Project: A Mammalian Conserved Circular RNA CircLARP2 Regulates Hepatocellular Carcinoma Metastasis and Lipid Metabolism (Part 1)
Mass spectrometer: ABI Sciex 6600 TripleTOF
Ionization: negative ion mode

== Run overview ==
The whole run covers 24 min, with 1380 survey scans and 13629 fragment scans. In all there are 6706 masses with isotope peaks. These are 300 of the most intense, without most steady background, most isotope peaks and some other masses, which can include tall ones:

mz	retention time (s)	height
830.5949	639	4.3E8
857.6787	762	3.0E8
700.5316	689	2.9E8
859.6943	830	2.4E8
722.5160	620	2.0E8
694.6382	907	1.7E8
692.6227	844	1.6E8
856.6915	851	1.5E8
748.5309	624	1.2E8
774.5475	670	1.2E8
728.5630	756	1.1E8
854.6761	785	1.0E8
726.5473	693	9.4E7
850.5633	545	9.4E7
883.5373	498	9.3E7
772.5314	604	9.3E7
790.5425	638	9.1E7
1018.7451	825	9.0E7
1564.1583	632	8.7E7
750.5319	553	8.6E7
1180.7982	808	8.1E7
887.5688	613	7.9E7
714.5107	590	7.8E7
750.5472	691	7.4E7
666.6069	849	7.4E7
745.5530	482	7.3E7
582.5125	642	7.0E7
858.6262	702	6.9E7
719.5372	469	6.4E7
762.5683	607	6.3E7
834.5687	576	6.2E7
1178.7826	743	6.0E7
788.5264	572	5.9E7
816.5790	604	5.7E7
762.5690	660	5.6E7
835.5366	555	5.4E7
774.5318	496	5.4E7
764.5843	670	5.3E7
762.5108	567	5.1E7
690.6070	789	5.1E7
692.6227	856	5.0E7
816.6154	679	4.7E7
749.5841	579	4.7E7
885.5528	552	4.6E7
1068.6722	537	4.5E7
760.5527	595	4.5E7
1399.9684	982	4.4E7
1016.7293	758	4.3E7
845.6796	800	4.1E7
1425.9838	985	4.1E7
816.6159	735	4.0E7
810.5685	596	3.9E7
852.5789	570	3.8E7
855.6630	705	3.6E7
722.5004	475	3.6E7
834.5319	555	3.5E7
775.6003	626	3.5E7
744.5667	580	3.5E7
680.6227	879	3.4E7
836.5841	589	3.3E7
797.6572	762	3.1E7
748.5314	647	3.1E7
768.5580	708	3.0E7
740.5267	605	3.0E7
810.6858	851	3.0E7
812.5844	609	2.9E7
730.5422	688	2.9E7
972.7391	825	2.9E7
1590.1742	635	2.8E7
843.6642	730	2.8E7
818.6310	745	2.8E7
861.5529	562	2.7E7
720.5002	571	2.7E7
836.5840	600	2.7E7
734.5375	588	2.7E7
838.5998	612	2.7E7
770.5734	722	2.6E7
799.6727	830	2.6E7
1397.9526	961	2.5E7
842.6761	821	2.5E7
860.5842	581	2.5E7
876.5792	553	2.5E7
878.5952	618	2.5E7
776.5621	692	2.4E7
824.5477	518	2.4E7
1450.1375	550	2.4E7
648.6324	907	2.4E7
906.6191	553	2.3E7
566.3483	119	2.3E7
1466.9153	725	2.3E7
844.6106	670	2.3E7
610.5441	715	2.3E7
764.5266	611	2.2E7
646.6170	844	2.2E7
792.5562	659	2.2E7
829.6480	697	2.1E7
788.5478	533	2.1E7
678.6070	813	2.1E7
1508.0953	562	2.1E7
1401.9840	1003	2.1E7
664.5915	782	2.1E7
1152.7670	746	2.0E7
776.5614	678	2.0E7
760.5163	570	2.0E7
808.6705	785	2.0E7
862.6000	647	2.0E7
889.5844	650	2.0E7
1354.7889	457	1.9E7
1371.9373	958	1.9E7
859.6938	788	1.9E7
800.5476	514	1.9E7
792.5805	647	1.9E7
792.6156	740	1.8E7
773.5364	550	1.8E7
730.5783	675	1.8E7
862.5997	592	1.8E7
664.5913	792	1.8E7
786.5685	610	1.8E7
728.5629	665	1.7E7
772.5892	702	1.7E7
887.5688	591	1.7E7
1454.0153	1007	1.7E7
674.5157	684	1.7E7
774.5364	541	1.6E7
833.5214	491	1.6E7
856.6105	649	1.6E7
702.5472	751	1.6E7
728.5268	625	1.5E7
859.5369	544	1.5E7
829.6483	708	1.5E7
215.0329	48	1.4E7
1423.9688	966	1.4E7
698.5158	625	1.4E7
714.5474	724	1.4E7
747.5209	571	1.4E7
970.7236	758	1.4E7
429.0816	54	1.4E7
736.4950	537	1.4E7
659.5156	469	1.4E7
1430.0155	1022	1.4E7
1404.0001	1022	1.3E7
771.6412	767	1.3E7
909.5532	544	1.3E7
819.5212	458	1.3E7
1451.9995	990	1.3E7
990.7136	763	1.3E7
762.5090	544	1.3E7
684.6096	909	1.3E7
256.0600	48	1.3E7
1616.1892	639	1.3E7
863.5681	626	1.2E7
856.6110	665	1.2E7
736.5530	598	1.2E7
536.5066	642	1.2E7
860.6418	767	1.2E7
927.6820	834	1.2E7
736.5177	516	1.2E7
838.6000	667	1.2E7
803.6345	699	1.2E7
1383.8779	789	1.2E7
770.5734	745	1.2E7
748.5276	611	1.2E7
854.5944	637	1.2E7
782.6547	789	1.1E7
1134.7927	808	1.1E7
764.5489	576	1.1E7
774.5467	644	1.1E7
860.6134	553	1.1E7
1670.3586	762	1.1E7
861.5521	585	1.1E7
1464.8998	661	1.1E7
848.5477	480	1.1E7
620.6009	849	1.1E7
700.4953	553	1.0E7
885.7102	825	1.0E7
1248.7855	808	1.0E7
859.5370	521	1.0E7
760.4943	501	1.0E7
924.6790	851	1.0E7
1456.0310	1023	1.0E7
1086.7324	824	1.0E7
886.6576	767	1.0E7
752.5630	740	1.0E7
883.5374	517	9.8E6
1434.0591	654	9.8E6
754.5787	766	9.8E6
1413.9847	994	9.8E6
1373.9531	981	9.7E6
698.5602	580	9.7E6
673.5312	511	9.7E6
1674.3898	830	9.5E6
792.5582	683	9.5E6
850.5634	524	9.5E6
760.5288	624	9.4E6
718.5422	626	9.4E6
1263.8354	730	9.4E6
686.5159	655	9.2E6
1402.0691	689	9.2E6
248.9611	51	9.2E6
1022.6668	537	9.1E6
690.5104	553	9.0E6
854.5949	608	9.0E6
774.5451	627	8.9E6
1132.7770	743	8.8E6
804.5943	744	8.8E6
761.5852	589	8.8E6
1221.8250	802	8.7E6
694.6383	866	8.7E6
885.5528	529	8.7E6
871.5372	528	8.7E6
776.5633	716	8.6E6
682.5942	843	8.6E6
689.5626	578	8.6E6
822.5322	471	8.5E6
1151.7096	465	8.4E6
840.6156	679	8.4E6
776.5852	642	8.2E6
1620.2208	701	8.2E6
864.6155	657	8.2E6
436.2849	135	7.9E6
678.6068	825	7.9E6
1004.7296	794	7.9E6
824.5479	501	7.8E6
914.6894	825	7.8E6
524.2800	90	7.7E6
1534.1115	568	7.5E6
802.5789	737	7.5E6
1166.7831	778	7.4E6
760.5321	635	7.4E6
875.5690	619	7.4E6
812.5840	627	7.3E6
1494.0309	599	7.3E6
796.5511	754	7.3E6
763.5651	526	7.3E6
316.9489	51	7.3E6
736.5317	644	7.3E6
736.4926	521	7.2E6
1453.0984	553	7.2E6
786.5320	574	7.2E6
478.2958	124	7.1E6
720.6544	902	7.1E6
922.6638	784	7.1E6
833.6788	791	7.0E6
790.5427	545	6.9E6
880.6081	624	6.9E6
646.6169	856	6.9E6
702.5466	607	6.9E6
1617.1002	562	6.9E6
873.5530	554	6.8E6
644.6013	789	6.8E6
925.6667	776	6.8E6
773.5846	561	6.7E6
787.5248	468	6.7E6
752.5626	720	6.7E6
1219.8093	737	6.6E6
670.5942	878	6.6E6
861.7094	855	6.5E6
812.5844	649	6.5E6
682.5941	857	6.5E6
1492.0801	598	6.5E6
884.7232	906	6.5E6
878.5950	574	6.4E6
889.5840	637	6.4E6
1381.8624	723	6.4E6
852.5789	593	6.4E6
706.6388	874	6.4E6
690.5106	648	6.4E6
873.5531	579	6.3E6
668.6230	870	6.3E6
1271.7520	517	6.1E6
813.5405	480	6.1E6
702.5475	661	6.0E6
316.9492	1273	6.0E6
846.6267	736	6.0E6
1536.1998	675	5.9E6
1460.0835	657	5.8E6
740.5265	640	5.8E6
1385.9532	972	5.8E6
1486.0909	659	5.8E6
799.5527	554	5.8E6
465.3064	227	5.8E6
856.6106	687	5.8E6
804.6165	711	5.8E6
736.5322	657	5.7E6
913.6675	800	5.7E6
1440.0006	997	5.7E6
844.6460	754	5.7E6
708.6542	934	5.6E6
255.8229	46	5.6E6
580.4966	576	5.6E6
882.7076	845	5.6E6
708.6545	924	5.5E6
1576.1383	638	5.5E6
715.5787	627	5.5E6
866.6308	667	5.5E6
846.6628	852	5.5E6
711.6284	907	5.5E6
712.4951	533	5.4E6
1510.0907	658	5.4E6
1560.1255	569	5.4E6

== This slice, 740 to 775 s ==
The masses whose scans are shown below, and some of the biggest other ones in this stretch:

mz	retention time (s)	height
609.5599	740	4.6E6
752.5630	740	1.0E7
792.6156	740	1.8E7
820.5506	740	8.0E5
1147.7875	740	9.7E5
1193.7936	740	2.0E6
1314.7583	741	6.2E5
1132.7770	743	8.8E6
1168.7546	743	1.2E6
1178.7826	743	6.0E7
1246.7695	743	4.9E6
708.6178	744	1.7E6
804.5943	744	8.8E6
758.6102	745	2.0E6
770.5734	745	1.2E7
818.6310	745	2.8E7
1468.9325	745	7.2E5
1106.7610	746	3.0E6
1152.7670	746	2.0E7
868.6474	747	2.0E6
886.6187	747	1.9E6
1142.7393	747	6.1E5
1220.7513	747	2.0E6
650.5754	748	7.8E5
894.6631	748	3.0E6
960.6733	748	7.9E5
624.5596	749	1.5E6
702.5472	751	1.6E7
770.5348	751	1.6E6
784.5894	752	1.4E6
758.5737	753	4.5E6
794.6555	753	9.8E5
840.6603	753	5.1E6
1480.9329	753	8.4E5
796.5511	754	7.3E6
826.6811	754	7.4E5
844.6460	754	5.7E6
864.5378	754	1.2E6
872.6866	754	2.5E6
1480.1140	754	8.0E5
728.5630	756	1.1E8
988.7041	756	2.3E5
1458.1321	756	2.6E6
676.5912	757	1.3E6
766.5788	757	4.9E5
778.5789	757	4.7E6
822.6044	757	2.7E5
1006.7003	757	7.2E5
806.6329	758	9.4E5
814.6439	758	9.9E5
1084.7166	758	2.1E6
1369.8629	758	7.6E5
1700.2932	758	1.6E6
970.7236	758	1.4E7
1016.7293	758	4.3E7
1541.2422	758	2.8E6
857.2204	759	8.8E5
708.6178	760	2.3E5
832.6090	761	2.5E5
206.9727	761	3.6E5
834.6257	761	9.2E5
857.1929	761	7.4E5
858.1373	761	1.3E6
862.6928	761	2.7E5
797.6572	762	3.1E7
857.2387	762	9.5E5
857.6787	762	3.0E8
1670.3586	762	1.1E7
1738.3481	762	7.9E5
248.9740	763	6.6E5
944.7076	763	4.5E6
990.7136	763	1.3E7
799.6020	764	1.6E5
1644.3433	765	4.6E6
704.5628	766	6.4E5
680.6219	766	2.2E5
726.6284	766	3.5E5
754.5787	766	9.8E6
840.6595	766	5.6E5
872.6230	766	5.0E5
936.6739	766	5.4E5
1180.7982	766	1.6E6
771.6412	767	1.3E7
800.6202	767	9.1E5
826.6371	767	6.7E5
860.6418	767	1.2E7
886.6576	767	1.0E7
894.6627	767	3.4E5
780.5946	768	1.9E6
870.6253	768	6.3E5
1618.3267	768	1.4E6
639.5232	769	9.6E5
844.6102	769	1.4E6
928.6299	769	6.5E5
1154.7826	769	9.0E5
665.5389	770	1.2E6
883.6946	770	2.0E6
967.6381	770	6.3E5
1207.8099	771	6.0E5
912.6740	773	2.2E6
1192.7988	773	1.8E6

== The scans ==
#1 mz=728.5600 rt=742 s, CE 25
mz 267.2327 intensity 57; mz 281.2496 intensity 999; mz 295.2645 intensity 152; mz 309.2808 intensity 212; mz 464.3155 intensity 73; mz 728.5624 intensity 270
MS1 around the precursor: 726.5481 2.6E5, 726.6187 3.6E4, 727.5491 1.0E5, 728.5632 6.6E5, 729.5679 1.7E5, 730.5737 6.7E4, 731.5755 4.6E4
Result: Ion C41H79NO7P-, likely [M-H]- of C41H80NO7P; structure open. Confidence 0.97. Likely class: Glycerophospholipids.
Annotated peaks:
m/z 281.2496 C18H33O2-
m/z 295.2645 C19H35O2-
m/z 309.2808 C20H37O2-
m/z 464.3155 C23H47NO6P-
m/z 728.5624 C41H79NO7P- precursor

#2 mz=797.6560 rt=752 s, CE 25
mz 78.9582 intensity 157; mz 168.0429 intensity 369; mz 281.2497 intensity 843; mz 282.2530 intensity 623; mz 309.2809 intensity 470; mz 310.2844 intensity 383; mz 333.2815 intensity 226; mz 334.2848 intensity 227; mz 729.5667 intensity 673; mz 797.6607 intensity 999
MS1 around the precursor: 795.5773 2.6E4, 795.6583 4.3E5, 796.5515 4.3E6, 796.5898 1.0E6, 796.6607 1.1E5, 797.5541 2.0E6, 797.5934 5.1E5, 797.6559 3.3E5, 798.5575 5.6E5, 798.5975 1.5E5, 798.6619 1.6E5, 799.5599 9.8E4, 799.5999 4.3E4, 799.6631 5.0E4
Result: A weak lead: SM 41:2;O2, C46H91N2O6P, [M-H]-. The spectrum may be mixed.

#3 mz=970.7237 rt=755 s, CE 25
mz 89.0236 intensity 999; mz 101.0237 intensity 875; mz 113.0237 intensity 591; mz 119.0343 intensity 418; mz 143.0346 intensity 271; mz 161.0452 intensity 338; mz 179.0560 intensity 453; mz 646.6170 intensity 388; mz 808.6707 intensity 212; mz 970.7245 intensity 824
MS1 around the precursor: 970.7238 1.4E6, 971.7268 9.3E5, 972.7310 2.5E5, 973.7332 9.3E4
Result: Ion formula C54H100NO13-; adduct and structure open.

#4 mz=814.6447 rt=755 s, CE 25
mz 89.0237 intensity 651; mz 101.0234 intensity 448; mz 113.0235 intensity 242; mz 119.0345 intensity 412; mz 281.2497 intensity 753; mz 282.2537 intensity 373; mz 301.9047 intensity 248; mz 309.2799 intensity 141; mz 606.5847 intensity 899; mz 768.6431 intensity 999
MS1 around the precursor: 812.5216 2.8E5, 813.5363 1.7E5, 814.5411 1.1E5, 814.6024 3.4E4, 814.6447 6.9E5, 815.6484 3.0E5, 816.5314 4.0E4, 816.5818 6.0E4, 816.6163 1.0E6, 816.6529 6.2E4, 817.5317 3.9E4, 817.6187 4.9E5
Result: Ion formula C46H88NO10-; adduct and structure open. Confidence 0.97.
Annotated peaks:
m/z 89.0237 C3H5O3-
m/z 119.0345 C4H7O4-
m/z 281.2497 C18H33O2-
m/z 309.2799 C20H37O2-
m/z 606.5847 C39H76NO3-

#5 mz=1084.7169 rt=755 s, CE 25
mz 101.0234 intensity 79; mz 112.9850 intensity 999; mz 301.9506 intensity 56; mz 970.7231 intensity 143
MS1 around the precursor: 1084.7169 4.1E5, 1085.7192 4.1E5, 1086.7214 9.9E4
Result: Elutes with scan 3, and together they fit one molecule, C54H101NO13, as [M-H]- there and [M+CF3COO]- here. Going by this scan only: Ion formula probably C56H103NNaO17-. Another ion of the same compound would help confirm this.

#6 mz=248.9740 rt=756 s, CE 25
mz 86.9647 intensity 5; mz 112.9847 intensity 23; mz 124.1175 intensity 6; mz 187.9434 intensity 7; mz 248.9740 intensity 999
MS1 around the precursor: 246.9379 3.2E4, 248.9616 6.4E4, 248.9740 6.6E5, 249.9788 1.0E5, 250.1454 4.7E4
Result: Likely inorganic or metal-containing ion. Confidence 0.65.

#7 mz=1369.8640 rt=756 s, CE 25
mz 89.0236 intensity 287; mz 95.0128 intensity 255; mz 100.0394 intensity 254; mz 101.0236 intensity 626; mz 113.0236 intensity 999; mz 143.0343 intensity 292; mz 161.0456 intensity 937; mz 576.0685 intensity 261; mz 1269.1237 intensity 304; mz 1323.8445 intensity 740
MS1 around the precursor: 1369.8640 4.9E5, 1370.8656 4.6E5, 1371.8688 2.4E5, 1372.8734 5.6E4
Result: Ion formula probably C68H125N2O25-.

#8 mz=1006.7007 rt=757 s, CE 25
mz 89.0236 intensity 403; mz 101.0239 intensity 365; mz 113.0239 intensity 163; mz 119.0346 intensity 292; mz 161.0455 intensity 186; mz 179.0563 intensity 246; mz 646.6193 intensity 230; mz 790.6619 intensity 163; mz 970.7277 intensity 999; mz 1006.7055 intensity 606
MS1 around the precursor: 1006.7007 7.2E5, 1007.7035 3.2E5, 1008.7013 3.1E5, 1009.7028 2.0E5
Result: Elutes with scan 3, and the two masses fit one molecule, C54H101NO13, as [M-H]- there and [M+Cl]- here. The ion is then C54H101ClNO13-.

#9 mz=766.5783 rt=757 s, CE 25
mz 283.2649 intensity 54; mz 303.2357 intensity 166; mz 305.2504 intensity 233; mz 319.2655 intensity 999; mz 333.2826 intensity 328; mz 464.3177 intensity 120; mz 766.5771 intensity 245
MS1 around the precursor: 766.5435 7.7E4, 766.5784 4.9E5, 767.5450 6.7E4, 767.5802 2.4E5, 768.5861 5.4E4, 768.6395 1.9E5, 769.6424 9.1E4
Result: Ion C44H81NO7P-, likely [M-H]- of C44H82NO7P; structure open. Confidence 0.97.
Annotated peaks:
m/z 283.2649 C18H35O2-
m/z 305.2504 C20H33O2-
m/z 319.2655 C21H35O2-
m/z 766.5771 C44H81NO7P- precursor

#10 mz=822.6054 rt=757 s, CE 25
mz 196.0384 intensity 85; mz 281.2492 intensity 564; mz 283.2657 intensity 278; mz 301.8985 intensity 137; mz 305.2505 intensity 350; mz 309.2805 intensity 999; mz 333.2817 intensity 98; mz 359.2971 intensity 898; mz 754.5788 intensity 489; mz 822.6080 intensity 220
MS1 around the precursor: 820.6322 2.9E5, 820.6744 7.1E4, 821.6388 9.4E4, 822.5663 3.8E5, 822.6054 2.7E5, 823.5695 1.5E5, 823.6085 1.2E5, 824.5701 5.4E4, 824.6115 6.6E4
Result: Ion C47H85NO8P-, likely [M-H]- of C47H86NO8P; structure open. Confidence 0.89. The spectrum may be mixed.
Annotated peaks:
m/z 196.0384 C5H11NO5P-
m/z 281.2492 C18H33O2-
m/z 283.2657 C18H35O2-
m/z 305.2505 C20H33O2-
m/z 309.2805 C20H37O2-
m/z 333.2817 C22H37O2-
m/z 359.2971 C24H39O2-
m/z 754.5788 C43H81NO7P- (C4H4O lost)
m/z 822.6080 C47H85NO8P- precursor

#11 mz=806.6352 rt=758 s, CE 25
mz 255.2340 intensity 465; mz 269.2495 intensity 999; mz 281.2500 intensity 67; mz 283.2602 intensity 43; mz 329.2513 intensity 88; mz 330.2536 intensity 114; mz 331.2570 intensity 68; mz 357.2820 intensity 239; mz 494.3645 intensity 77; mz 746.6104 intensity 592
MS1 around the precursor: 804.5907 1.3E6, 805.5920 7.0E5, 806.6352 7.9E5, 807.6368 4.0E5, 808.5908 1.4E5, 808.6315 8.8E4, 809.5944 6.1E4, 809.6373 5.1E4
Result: A weak lead: PC O-35:0, C43H88NO7P, [M+HCOO]-. Confidence 0.59.
Annotated peaks:
m/z 255.2340 C16H31O2-
m/z 269.2495 C17H33O2-
m/z 281.2500 C18H33O2-
m/z 357.2820 C24H37O2-
m/z 494.3645 C25H53NO6P-
m/z 746.6104 C42H85NO7P- (C2H4O2 lost)

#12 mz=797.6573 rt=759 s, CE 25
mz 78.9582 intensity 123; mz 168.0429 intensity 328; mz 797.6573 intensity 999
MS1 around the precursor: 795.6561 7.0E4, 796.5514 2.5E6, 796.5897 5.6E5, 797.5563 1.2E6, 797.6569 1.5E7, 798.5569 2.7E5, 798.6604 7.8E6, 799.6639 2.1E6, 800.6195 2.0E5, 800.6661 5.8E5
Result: Probably SM 41:2;O2, C46H91N2O6P, as [M-H]-. Confidence 0.88.
Annotated peaks:
m/z 168.0429 C4H11NO4P-
m/z 797.6573 C46H90N2O6P- precursor

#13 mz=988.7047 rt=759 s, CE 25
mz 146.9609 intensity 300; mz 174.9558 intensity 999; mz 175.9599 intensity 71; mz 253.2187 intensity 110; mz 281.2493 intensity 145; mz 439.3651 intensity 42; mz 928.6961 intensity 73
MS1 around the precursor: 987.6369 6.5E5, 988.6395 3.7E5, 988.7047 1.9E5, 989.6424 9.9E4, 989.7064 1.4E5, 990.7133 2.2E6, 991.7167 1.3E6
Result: Ion formula probably C57H99NO10P-. Much of the strong signal is not assigned to this ion. The spectrum may be mixed.

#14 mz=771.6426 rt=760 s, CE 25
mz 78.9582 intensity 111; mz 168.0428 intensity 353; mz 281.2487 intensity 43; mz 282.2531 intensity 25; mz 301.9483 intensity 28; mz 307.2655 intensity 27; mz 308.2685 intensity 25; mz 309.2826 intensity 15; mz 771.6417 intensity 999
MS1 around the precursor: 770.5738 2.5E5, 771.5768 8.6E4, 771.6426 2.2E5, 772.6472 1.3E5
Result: Ion C44H88N2O6P-, likely [M-H]- of C44H89N2O6P; structure open. Confidence 0.81. Likely class: Sphingolipids.
Annotated peaks:
m/z 168.0428 C4H11NO4P-
m/z 281.2487 C18H33O2-
m/z 307.2655 C20H35O2-
m/z 771.6417 C44H88N2O6P- precursor

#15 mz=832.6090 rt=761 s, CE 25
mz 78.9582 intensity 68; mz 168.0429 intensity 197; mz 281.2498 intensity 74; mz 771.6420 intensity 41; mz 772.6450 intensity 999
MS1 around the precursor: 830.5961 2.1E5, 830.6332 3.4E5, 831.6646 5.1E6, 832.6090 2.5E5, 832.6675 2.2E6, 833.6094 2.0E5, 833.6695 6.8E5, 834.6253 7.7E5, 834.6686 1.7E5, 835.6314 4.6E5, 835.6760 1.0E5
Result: Ion formula C45H87NO10P-; adduct and structure open. This scan alone may not settle the call. Much of the strong signal is not assigned to this ion. The spectrum may be mixed.

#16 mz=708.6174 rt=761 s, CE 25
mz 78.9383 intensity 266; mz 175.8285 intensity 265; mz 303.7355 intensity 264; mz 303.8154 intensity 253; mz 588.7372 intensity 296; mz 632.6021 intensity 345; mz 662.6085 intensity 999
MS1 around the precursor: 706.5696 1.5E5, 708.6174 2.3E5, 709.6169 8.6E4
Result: Ion formula probably C43H82NO6-.

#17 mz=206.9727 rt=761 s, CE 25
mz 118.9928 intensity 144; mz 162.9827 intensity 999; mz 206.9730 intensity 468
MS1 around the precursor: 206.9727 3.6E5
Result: Likely inorganic or metal-containing ion. Confidence 0.80.

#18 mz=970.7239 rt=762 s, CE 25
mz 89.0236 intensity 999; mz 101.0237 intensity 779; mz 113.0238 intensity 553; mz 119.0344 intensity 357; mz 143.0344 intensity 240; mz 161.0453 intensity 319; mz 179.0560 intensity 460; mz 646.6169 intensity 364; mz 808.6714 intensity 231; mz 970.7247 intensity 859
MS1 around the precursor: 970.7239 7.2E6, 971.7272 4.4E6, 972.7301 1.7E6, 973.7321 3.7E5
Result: Ion formula C54H100NO13-; adduct and structure open.

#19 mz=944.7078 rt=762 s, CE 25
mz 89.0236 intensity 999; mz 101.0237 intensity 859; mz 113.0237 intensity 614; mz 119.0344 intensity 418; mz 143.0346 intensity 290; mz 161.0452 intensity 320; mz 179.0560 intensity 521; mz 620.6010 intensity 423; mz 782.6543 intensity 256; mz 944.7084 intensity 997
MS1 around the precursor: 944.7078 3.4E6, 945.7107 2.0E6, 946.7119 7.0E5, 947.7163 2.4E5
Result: Ion formula C52H98NO13-; adduct and structure open.

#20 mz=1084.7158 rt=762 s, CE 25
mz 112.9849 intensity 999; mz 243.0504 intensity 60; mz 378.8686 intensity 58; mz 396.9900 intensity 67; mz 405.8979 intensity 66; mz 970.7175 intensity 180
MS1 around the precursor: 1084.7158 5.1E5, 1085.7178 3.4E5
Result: Appears at about the same time as scan 3, and the two masses fit one molecule, C54H101NO13, as [M-H]- there and [M+CF3COO]- here. Going by this scan only: Ion formula probably C56H103NNaO17-. Another ion of the same compound would help confirm this.

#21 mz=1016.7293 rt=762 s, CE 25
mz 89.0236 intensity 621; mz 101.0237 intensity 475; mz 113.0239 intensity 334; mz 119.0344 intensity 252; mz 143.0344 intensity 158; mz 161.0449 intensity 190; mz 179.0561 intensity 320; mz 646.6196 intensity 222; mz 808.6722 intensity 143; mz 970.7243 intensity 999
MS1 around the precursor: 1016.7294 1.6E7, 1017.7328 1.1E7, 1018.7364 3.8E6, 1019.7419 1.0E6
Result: Comes out with scan 3, and together they fit one molecule, C54H101NO13, as [M-H]- there and [M+HCOO]- here. That would make the ion C55H102NO15-.

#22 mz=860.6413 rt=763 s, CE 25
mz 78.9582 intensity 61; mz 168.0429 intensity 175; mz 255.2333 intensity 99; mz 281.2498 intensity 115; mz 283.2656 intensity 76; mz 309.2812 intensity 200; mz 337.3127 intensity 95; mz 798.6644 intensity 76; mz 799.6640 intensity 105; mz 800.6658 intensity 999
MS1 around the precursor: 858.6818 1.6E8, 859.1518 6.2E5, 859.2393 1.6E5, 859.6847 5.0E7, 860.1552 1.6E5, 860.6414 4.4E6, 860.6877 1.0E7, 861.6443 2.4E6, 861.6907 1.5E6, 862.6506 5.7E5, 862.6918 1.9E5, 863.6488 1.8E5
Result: Ion formula probably C47H91NO10P-. The spectrum may be mixed.

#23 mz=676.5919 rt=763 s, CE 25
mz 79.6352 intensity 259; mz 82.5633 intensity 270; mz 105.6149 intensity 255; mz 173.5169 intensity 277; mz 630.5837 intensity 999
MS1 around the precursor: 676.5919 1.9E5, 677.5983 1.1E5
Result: Ion formula probably C42H78NO5-. This scan alone may not settle the call. Much of the strong signal is not assigned to this ion.

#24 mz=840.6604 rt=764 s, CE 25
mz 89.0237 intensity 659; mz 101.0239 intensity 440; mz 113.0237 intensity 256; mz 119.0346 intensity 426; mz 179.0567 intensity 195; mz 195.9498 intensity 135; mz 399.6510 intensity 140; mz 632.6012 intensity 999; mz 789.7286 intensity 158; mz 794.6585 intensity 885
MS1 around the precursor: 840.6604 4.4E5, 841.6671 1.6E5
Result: Ion formula C48H90NO10-; adduct and structure open.

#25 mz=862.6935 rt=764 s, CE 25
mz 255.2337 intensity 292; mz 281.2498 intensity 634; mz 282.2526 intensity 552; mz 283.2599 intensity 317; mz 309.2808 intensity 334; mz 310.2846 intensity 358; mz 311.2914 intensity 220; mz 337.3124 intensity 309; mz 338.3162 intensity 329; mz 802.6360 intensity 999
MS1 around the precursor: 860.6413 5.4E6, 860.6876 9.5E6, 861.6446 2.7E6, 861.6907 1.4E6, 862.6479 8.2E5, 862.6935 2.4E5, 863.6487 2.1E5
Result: Probably PE O-42:0, C47H96NO7P, as [M+HCOO]-. Confidence 0.81. The spectrum may be mixed.
Annotated peaks:
m/z 255.2337 C16H31O2-
m/z 281.2498 C18H33O2-
m/z 309.2808 C20H37O2-
m/z 337.3124 C22H41O2-
m/z 802.6360 C45H89NO8P- (C3H8O lost)

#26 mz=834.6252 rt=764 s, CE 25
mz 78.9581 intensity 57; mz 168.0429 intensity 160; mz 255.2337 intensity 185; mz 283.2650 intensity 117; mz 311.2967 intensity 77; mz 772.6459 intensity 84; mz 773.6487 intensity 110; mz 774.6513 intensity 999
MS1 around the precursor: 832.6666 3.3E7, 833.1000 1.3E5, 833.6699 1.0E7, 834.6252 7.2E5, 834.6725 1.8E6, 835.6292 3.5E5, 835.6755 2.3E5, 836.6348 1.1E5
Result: Ion formula probably C45H89NO10P-. The spectrum may be mixed.

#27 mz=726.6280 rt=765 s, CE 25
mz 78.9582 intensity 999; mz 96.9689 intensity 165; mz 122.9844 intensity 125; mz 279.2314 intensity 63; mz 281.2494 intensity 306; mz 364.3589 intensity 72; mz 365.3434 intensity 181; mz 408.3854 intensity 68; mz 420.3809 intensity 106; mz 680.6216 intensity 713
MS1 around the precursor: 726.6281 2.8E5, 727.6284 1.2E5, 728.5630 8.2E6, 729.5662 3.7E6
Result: Ion formula C43H84NO7-; adduct and structure open.

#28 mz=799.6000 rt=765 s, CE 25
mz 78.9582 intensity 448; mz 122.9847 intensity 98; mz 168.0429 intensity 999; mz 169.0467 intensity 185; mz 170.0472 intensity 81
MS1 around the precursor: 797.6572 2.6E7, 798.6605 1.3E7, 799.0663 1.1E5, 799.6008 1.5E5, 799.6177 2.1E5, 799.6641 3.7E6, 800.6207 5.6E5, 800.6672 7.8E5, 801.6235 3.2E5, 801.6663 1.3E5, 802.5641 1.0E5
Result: Ion formula probably C44H84N2O8P-. Confidence 0.83. The spectrum may be mixed.
Annotated peaks:
m/z 122.9847 C2H4O4P-
m/z 168.0429 C4H11NO4P-

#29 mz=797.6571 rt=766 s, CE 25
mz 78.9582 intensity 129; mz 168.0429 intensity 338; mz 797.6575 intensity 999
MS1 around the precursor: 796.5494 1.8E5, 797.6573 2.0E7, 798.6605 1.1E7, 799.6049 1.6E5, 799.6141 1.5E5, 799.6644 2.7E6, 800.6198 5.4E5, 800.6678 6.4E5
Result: Probably SM 41:2;O2, C46H91N2O6P, as [M-H]-. Confidence 0.88.
Annotated peaks:
m/z 168.0429 C4H11NO4P-
m/z 797.6575 C46H90N2O6P- precursor

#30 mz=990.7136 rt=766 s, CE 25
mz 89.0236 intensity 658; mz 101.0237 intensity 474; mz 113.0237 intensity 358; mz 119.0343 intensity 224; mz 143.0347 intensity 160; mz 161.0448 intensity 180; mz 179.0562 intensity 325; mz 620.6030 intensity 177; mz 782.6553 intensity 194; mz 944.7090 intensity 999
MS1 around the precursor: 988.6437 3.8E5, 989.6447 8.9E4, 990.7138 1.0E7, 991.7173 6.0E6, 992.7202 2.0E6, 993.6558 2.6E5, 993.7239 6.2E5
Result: Ion formula C53H100NO15-; adduct and structure open.

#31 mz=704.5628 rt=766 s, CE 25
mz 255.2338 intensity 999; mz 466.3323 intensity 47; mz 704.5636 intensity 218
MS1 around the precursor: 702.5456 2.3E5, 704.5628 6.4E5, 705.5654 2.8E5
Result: Ion formula C39H79NO7P-; adduct and structure open. Confidence 0.98. Likely class: Glycerophospholipids.
Annotated peaks:
m/z 255.2338 C16H31O2-
m/z 466.3323 C23H49NO6P-
m/z 704.5636 C39H79NO7P- precursor

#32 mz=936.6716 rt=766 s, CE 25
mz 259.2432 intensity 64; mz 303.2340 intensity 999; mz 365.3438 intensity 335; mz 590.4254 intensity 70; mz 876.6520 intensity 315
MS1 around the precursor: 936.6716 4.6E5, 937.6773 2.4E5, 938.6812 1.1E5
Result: The fragments point to phosphatidylcholine: PC 20:4_24:1, C52H94NO8P, [M+HCOO]-.
Annotated peaks:
m/z 259.2432 C19H31-
m/z 303.2340 C20H31O2-
m/z 365.3438 C24H45O2-
m/z 876.6520 C51H91NO8P- (C2H4O2 lost)

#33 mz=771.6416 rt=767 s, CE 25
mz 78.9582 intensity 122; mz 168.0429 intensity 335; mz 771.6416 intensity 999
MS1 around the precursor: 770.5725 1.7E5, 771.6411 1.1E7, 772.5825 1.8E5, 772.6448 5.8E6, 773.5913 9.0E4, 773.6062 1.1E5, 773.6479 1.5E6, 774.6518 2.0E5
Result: Probably SM 39:1;O2, C44H89N2O6P, as [M-H]-. Confidence 0.72.
Annotated peaks:
m/z 168.0429 C4H11NO4P-
m/z 771.6416 C44H88N2O6P- precursor

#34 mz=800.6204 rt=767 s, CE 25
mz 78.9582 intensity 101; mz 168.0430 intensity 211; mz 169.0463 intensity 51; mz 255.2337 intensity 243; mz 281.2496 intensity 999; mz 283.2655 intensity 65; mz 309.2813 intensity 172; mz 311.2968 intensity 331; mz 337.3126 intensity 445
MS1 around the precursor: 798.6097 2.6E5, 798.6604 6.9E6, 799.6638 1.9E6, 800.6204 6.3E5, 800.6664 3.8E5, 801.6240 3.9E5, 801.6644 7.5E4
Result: Ion C45H87NO8P-, likely [M-H]- of C45H88NO8P; structure open. Confidence 1.00. Likely class: Glycerophospholipids.
Annotated peaks:
m/z 168.0430 C4H11NO4P-
m/z 255.2337 C16H31O2-
m/z 281.2496 C18H33O2-
m/z 283.2655 C18H35O2-
m/z 309.2813 C20H37O2-
m/z 311.2968 C20H39O2-
m/z 337.3126 C22H41O2-

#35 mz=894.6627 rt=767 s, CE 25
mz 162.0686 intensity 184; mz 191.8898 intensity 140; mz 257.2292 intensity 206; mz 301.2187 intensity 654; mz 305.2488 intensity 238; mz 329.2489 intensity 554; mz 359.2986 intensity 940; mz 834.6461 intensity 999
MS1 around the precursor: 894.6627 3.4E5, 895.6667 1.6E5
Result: Ion formula C51H93NO9P-; adduct and structure open. This scan alone may not settle the call.

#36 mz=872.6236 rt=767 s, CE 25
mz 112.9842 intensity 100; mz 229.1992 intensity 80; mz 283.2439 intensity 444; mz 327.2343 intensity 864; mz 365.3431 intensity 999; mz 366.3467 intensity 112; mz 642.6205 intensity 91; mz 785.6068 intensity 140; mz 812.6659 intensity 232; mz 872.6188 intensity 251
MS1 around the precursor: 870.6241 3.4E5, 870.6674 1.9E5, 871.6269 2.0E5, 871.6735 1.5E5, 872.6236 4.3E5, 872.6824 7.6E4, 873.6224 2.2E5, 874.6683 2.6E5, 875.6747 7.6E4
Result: Ion C51H87NO8P-, likely [M-H]- of C51H88NO8P; structure open. Confidence 0.93. Likely class: Glycerophospholipids.
Annotated peaks:
m/z 283.2439 C21H31-
m/z 327.2343 C22H31O2-
m/z 365.3431 C24H45O2-
m/z 642.6205 C43H80NO2-
m/z 872.6188 C51H87NO8P- precursor

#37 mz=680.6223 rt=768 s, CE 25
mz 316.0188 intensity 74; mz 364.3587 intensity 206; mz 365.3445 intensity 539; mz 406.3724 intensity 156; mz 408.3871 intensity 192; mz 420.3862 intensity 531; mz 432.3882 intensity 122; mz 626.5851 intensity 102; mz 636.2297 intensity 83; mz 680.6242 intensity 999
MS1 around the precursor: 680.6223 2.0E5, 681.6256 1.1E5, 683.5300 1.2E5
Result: Ion formula C42H82NO5-; adduct and structure open. Confidence 1.00. Likely class: Sphingolipids.
Annotated peaks:
m/z 364.3587 C24H46NO-
m/z 365.3445 C24H45O2-
m/z 408.3871 C26H50NO2-
m/z 420.3862 C27H50NO2-
m/z 680.6242 C42H82NO5- precursor

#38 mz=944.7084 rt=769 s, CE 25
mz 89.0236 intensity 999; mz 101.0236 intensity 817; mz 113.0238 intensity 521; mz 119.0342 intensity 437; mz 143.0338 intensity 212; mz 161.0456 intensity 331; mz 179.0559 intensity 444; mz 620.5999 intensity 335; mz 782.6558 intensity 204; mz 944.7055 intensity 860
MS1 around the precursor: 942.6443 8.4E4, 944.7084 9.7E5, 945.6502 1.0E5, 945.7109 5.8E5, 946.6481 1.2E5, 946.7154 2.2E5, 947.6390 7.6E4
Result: Comes out with scan 30, whose fragments include this mass, so it may be a piece broken off in the ion source. Without that clue: Ion formula C52H98NO13-; adduct and structure open.

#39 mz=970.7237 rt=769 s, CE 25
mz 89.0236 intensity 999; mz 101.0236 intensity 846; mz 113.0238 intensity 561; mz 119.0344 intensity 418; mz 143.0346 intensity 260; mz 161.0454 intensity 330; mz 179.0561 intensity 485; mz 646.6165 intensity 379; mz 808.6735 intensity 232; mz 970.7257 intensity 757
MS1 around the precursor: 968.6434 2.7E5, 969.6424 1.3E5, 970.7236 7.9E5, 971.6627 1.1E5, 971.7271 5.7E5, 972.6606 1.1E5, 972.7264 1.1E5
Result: Ion formula C54H100NO13-; adduct and structure open.

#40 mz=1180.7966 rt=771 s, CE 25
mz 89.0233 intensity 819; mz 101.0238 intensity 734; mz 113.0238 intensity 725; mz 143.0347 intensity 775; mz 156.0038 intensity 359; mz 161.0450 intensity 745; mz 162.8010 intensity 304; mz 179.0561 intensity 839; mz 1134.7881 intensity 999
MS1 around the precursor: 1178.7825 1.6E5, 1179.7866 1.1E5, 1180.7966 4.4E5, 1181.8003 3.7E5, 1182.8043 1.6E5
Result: Ion formula C61H114NO20-; adduct and structure open.

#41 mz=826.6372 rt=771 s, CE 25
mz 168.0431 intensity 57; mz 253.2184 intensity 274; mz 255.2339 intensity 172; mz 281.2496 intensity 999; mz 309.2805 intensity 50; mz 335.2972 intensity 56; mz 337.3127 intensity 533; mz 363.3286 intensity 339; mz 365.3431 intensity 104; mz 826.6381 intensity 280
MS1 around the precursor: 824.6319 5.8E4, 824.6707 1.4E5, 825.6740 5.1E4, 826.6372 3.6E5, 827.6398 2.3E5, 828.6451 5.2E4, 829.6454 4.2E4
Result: Ion formula C47H89NO8P-; adduct and structure open. Confidence 1.00. Likely class: Glycerophospholipids.
Annotated peaks:
m/z 168.0431 C4H11NO4P-
m/z 253.2184 C16H29O2-
m/z 255.2339 C16H31O2-
m/z 281.2496 C18H33O2-
m/z 309.2805 C20H37O2-
m/z 335.2972 C22H39O2-
m/z 337.3127 C22H41O2-
m/z 363.3286 C24H43O2-
m/z 365.3431 C24H45O2-
m/z 826.6381 C47H89NO8P- precursor

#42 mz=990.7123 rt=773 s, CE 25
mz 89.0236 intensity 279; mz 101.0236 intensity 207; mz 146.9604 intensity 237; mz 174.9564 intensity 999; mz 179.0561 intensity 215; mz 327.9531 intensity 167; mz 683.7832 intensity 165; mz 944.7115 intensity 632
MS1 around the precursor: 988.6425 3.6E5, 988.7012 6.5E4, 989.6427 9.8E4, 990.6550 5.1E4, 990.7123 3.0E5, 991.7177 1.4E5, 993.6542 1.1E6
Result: Ion formula C53H100NO15-; adduct and structure open.

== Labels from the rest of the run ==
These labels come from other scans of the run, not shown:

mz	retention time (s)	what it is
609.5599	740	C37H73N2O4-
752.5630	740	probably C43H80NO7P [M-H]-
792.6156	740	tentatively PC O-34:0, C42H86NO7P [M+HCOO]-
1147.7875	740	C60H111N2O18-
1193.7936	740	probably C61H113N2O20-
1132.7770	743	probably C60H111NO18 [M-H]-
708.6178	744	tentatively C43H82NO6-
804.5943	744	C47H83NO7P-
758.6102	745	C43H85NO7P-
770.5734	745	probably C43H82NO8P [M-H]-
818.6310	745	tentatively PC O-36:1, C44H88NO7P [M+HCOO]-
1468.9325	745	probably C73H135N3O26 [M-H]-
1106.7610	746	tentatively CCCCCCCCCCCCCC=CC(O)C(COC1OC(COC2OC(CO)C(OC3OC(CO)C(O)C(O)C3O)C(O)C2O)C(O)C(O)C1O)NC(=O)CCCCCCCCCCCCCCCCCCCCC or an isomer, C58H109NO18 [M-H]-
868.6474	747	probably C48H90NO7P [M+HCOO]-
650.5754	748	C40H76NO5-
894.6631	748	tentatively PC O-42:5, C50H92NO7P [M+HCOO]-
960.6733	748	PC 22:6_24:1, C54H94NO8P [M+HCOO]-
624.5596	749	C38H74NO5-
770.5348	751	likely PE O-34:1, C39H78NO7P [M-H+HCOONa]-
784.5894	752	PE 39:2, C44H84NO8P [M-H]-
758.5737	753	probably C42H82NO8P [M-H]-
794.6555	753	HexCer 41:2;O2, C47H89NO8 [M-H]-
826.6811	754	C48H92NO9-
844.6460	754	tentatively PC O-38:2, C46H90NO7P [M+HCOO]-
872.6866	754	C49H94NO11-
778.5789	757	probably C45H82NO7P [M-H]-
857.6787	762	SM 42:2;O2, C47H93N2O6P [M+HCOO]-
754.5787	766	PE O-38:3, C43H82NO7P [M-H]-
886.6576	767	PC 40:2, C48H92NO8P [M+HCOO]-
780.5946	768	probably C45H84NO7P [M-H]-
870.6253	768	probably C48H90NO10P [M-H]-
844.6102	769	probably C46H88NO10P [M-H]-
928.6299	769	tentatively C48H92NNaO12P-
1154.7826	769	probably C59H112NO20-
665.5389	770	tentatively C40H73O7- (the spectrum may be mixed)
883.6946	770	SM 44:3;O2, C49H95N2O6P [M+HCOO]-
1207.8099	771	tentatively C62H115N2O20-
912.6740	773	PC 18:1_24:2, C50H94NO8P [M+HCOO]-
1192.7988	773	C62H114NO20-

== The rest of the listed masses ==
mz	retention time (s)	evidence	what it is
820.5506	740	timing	probably [M-H+HCOONa]- of the molecule that gives 752.5630 (C43H80NO7P)
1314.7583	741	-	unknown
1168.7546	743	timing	probably [M+Cl]- of the molecule that gives 1132.7770 (C60H111NO18)
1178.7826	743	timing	probably [M+HCOO]- of the molecule that gives 1132.7770 (C60H111NO18)
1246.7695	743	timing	probably [M+CF3COO]- of the molecule that gives 1132.7770 (C60H111NO18)
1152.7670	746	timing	probably [M+HCOO]- of the molecule that gives 1106.7610 (C58H109NO18)
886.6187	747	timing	probably [M+HCOO+HCOONa]- of the molecule that gives 818.6310 (tentatively PC O-36:1)
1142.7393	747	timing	probably [M+Cl]- of the molecule that gives 1106.7610 (C58H109NO18)
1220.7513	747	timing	probably [M+CF3COO]- of the molecule that gives 1106.7610 (C58H109NO18)
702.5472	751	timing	probably [M-H]- of the molecule that gives 770.5348 (likely PE O-34:1)
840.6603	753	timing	probably [M+HCOO]- of the molecule that gives 794.6555 (HexCer 41:2;O2)
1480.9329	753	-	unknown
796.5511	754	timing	probably [M-H+HCOONa]- of the molecule that gives 728.5630 (C41H80NO7P)
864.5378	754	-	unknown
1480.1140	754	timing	probably [2M+Na-2H]- of the molecule that gives 728.5630 (C41H80NO7P)
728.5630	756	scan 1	probably C41H80NO7P [M-H]-
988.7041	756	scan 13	tentatively C57H99NO10P- (the spectrum may be mixed)
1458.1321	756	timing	probably [2M-H]- of the molecule that gives 728.5630 (C41H80NO7P)
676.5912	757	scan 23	tentatively C42H78NO5- (the spectrum may be mixed)
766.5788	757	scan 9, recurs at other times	probably C44H82NO7P [M-H]- (perhaps background, or a peak's tail)
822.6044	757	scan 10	probably C47H86NO8P [M-H]- (the spectrum may be mixed)
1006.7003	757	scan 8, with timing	probably [M+Cl]- of the molecule that gives 1016.7293 (C54H101NO13)
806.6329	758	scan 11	tentatively PC O-35:0, C43H88NO7P [M+HCOO]-
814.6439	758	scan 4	C46H88NO10-
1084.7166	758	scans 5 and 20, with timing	probably [M+HCOO+HCOONa]- of the molecule that gives 1016.7293 (C54H101NO13)
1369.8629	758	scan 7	tentatively C68H125N2O25-
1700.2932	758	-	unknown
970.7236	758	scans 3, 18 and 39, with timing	probably [M-H]- of the molecule that gives 1016.7293 (C54H101NO13)
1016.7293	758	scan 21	probably C55H102NO15-, which with 970.7236, 1006.7003 and 1084.7166 fits [M+HCOO]- of C54H101NO13
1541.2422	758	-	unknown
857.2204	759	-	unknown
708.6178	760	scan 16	tentatively C43H82NO6-
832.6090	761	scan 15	probably C45H87NO10P- (the spectrum may be mixed)
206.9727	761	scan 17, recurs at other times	probably an inorganic or metal-containing ion (perhaps background, or a peak's tail)
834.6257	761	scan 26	tentatively C45H89NO10P- (the spectrum may be mixed)
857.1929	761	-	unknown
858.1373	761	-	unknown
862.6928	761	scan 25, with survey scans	probably an isotope peak of 857.6787, and not the ion that its scan alone suggests
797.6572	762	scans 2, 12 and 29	likely SM 41:2;O2, C46H91N2O6P [M-H]-
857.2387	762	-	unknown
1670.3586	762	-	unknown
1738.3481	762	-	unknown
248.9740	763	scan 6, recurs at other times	probably an inorganic or metal-containing ion (perhaps background, or a peak's tail)
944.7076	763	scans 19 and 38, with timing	C52H98NO13-, probably an in-source fragment of the molecule that gives 990.7136 (C53H100NO15-)
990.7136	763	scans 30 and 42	probably C53H100NO15-
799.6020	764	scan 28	tentatively C44H84N2O8P- (the spectrum may be mixed)
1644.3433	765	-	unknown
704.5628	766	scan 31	C39H79NO7P-
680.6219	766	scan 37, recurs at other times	C42H82NO5- (perhaps background, or a peak's tail)
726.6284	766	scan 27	probably C43H84NO7-
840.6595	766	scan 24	probably C48H90NO10-
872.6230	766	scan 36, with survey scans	probably an isotope peak of 870.6253, and not the ion that its scan alone suggests
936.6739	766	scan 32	PC 20:4_24:1, C52H94NO8P [M+HCOO]-
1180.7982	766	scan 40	probably C61H114NO20-
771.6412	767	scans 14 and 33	likely SM 39:1;O2, C44H89N2O6P [M-H]-
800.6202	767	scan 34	probably C45H88NO8P [M-H]-
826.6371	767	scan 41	C47H89NO8P-
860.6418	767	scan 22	tentatively C47H91NO10P- (the spectrum may be mixed)
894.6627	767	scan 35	probably C51H93NO9P-
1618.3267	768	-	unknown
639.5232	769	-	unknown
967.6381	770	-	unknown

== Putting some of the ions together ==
- At 740 s, 2 masses probably come from one molecule, C43H80NO7P: 752.5630 [M-H]- and 820.5506 [M-H+HCOONa]-.
- At 743 s, 4 masses probably come from one molecule, C60H111NO18: 1132.7770 [M-H]-, 1178.7826 [M+HCOO]-, 1168.7546 [M+Cl]- and 1246.7695 [M+CF3COO]-.
- At 745 s, 2 masses probably come from one molecule, tentatively PC O-36:1 (C44H88NO7P): 818.6310 [M+HCOO]- and 886.6187 [M+HCOO+HCOONa]-.
- At 746 s, 4 masses probably come from one molecule, tentatively CCCCCCCCCCCCCC=CC(O)C(COC1OC(COC2OC(CO)C(OC3OC(CO)C(O)C(O)C3O)C(O)C2O)C(O)C(O)C1O)NC(=O)CCCCCCCCCCCCCCCCCCCCC or an isomer (C58H109NO18): 1106.7610 [M-H]-, 1152.7670 [M+HCOO]-, 1142.7393 [M+Cl]- and 1220.7513 [M+CF3COO]-.
- At 751 s, 2 masses probably come from one molecule, likely PE O-34:1 (C39H78NO7P): 770.5348 [M-H+HCOONa]- and 702.5472 [M-H]-.
- At 753 s, 2 masses probably come from one molecule, HexCer 41:2;O2 (C47H89NO8): 794.6555 [M-H]- and 840.6603 [M+HCOO]-.
- At 756 s, 4 masses probably come from one molecule, C41H80NO7P: 728.5630 [M-H]-, 796.5511 [M-H+HCOONa]-, 1458.1321 [2M-H]- and 1480.1140 [2M+Na-2H]-.
- At 758 s, 4 masses probably come from one molecule, C54H101NO13: 1016.7293 [M+HCOO]-, 970.7236 [M-H]-, 1006.7003 [M+Cl]- and 1084.7166 [M+HCOO+HCOONa]-.